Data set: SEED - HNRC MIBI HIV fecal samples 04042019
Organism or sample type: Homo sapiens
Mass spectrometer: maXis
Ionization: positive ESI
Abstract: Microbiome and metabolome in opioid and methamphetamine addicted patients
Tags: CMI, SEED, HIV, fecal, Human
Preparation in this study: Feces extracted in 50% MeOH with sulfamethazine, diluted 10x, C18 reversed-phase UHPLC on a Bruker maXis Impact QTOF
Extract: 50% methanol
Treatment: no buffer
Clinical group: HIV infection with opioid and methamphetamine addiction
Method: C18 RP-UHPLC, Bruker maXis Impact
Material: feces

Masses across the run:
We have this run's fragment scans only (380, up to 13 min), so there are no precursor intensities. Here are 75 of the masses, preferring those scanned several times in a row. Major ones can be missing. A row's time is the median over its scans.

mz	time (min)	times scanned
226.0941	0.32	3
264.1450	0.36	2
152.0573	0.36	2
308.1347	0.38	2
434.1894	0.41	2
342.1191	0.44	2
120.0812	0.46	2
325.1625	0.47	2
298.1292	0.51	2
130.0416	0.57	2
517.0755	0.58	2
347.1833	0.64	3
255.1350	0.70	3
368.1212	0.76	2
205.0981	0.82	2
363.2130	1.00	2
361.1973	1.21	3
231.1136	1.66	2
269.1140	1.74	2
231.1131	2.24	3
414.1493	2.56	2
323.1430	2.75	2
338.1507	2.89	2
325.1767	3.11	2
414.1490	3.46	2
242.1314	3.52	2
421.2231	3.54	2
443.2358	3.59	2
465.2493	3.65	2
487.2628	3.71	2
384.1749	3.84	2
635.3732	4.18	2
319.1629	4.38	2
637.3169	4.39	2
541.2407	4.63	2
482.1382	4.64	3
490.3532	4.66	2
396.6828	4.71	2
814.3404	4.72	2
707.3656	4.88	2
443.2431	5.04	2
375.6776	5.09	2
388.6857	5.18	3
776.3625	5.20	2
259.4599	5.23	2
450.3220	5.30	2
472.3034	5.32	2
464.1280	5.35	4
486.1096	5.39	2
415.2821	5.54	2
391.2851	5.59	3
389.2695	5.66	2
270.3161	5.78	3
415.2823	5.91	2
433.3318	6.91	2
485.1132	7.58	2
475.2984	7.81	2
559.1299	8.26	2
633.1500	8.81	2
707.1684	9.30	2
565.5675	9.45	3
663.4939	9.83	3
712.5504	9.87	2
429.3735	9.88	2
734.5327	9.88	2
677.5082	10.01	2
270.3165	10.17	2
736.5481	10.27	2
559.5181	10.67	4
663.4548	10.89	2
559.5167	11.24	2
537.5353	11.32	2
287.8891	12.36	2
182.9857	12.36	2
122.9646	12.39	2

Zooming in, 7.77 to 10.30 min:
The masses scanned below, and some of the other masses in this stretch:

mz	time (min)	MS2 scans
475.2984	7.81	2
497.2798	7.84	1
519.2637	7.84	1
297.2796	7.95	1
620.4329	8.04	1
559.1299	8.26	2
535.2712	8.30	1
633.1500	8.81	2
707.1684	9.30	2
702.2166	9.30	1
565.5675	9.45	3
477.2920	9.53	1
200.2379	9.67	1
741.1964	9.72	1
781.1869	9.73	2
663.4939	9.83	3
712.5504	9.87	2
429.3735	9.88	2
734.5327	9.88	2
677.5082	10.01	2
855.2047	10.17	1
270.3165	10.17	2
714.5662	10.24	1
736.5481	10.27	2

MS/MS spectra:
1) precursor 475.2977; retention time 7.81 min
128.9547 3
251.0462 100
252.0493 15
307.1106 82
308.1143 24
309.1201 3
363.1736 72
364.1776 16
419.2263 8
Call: Likely formula C28H43O4P ([M+H]+, ion C28H44O4P+). Likely class: Organic phosphoric acids and derivatives.
Peak assignments:
  m/z 251.0462 C12H12O4P+
  m/z 307.1106 C16H20O4P+ (C12H24 lost)
  m/z 363.1736 C20H28O4P+ (C8H16 lost)

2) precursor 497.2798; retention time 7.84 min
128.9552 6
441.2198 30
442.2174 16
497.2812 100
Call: Appears at about the same time as scan 1, and the two masses fit one molecule, C28H43O4P, as [M+H]+ there and [M+Na]+ here. [M+Na]+ of C28H43O4P; best candidate, uncertain: bis(2,4-ditert-butylphenyl) hydrogen phosphate, CC(C)(C)c1ccc(OP(=O)(O)Oc2ccc(C(C)(C)C)cc2C(C)(C)C)c(C(C)(C)C)c1. Likely class: Organic phosphoric acids and derivatives. This ion alone may not settle the call.
Peak assignments:
  m/z 441.2198 C24H35NaO4P+ (C4H8 lost)
  m/z 497.2812 C28H43NaO4P+ (precursor)

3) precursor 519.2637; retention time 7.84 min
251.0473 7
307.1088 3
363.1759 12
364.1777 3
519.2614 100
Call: Appears at about the same time as scan 2, and the two masses fit one molecule, C28H43O4P, as [M+Na]+ there and [M+2Na-H]+ here. Going by this scan only: Ion formula probably C32H36N2NaO3+. This ion alone may not settle the call.
Peak assignments:
  m/z 363.1759 C27H23O+ (C5H13N2NaO2 lost)
  m/z 519.2614 C32H36N2NaO3+ (precursor)

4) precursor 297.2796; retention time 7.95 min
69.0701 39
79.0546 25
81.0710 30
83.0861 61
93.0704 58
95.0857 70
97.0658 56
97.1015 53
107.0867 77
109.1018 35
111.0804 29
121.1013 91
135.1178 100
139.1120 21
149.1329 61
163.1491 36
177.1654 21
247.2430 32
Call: Likely formula C19H36O2 ([M+H]+, ion C19H37O2+). Likely class: Fatty Acyls.
Peak assignments:
  m/z 69.0701 C5H9+
  m/z 79.0546 C6H7+
  m/z 81.0710 C6H9+
  m/z 83.0861 C6H11+
  m/z 93.0704 C7H9+
  m/z 95.0857 C7H11+
  m/z 97.0658 C6H9O+
  m/z 97.1015 C7H13+
  m/z 107.0867 C8H11+
  m/z 109.1018 C8H13+ (C11H24O2 lost)
  m/z 111.0804 C7H11O+ (C12H26O lost)
  m/z 121.1013 C9H13+
  m/z 135.1178 C10H15+
  m/z 139.1120 C9H15O+ (C10H22O lost)
  m/z 149.1329 C11H17+
  m/z 163.1491 C12H19+
  m/z 247.2430 C18H31+

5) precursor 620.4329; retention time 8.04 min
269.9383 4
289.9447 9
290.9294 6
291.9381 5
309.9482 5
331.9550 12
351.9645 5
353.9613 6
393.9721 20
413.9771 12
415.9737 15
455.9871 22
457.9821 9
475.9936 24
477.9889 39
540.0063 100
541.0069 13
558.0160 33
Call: Ion formula probably C39H58NO5+. This ion alone may not settle the call. Much of the strong signal is not assigned to this ion.

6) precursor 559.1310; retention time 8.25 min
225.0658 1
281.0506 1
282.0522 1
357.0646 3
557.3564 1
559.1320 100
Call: Likely siloxane background ion. This scan alone may not settle the call.

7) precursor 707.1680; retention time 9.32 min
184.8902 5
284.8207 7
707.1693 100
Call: Likely siloxane background ion. This scan alone may not settle the call.

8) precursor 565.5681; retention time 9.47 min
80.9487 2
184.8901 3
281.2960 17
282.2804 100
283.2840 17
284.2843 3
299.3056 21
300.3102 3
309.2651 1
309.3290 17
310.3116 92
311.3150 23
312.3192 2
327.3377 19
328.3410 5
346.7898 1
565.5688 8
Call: Likely N-[2-(hexadecanoylamino)ethyl]octadecanamide, CCCCCCCCCCCCCCCCCC(=O)NCCNC(=O)CCCCCCCCCCCCCCC or a close isomer (C36H72N2O2, [M+H]+).
Peak assignments:
  m/z 281.2960 C18H37N2+
  m/z 282.2804 C18H36NO+
  m/z 299.3056 C18H39N2O+
  m/z 309.3290 C20H41N2+
  m/z 310.3116 C20H40NO+
  m/z 327.3377 C20H43N2O+
  m/z 565.5688 C36H73N2O2+ (precursor)

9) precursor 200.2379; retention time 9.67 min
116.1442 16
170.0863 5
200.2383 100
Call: Composition C13H30N+; not identified further.
Peak assignments:
  m/z 116.1442 C7H18N+ (C6H12 lost)
  m/z 200.2383 C13H30N+ (precursor)

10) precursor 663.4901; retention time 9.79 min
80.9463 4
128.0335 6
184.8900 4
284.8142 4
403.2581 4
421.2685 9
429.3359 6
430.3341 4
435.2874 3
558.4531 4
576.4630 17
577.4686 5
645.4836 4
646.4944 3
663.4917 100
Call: Tentatively Topostin D (D640), CCCCCCCCCCCCCC(CC(=O)NCC(=O)NC(CO)C(=O)O)OC(=O)CCCCCCCCCCCC(C)C or a related isomer (C36H68N2O7, [M+Na]+). Likely class: Carboxylic acids and derivatives.
Peak assignments:
  m/z 403.2581 C21H36N2NaO4+
  m/z 421.2685 C21H38N2NaO5+
  m/z 645.4836 C36H66N2NaO6+ (H2O lost)
  m/z 646.4944 C36H67N2NaO6+•
  m/z 663.4917 C36H68N2NaO7+ (precursor)

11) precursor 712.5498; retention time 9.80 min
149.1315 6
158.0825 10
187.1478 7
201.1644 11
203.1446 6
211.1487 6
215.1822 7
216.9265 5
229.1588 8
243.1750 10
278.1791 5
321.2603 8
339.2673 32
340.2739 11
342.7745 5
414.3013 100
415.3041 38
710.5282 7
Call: Tentatively CCCCCC=CCC=CCCCCCCCC(=O)OC1CCC2(C)C(CCC3C2CC(O)C2(C)C(C(C)CCC(=O)NCC(=O)O)CCC32)C1 or a related isomer (C44H73NO6, [M+H]+). Likely class: Steroids and steroid derivatives.
Peak assignments:
  m/z 158.0825 C7H12NO3+
  m/z 187.1478 C14H19+
  m/z 201.1644 C15H21+
  m/z 203.1446 C14H19O+
  m/z 211.1487 C16H19+
  m/z 229.1588 C16H21O+
  m/z 243.1750 C17H23O+
  m/z 321.2603 C24H33+
  m/z 414.3013 C26H40NO3+

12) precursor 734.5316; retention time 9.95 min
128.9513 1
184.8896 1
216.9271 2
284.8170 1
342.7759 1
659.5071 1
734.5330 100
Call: Appears at about the same time as scan 11, and together they fit one molecule, C44H73NO6, as [M+H]+ there and [M+Na]+ here. That would make the ion C44H73NNaO6+.

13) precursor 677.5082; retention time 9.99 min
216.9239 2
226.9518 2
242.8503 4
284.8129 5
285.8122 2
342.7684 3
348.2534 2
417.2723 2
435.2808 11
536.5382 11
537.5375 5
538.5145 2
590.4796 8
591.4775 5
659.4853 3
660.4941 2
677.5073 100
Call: Composition C37H70N2NaO7+; not identified further. This scan alone may not settle the call.

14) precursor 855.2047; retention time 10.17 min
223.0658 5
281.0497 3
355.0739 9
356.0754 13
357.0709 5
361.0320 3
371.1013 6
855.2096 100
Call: Likely siloxane background ion.

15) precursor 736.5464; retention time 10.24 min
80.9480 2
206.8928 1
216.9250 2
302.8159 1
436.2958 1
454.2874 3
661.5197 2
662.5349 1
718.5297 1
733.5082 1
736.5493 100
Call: Ion formula probably C44H75NNaO6+. This scan alone may not settle the call.

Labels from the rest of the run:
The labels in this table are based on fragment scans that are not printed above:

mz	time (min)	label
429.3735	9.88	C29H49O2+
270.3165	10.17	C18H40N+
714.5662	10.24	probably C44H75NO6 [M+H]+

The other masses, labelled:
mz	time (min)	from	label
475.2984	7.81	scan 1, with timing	probably [M+H]+ of the molecule that gives 497.2798 (C28H43O4P), usually a lab contaminant
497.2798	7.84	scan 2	tentatively bis(2,4-ditert-butylphenyl) hydrogen phosphate, C28H43O4P [M+Na]+, usually a lab contaminant
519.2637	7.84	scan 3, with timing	tentatively C32H36N2NaO3+, though it may just be [M+2Na-H]+ of the molecule that gives 497.2798 (C28H43O4P), usually a lab contaminant
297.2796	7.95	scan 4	probably C19H36O2 [M+H]+
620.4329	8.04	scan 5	tentatively C39H58NO5+ (the spectrum may be mixed)
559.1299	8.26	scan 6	probably a siloxane background ion
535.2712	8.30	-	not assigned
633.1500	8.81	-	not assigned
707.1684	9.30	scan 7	probably a siloxane background ion
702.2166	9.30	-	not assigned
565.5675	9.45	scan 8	likely N-[2-(hexadecanoylamino)ethyl]octadecanamide or an isomer, C36H72N2O2 [M+H]+, usually a lab contaminant
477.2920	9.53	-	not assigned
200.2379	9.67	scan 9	C13H30N+
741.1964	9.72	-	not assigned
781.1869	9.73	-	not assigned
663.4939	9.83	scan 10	tentatively Topostin D (D640) or an isomer, C36H68N2O7 [M+Na]+
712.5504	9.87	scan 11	tentatively CCCCCC=CCC=CCCCCCCCC(=O)OC1CCC2(C)C(CCC3C2CC(O)C2(C)C(C(C)CCC(=O)NCC(=O)O)CCC32)C1 or an isomer, C44H73NO6 [M+H]+
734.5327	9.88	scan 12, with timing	probably [M+Na]+ of the molecule that gives 712.5504 (C44H73NO6)
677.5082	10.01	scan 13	probably C37H70N2NaO7+
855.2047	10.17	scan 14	probably a siloxane background ion
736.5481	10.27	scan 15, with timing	probably [M+Na]+ of the molecule that gives 714.5662 (C44H75NO6)

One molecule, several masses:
- At 7.84 min, 2 masses probably come from one molecule, tentatively bis(2,4-ditert-butylphenyl) hydrogen phosphate (C28H43O4P), usually a lab contaminant: 497.2798 [M+Na]+ and 475.2984 [M+H]+.
- At 9.87 min, 2 masses probably come from one molecule, tentatively CCCCCC=CCC=CCCCCCCCC(=O)OC1CCC2(C)C(CCC3C2CC(O)C2(C)C(C(C)CCC(=O)NCC(=O)O)CCC32)C1 or an isomer (C44H73NO6): 712.5504 [M+H]+ and 734.5327 [M+Na]+.
- At 10.24 min, 2 masses probably come from one molecule, C44H75NO6: 714.5662 [M+H]+ and 736.5481 [M+Na]+.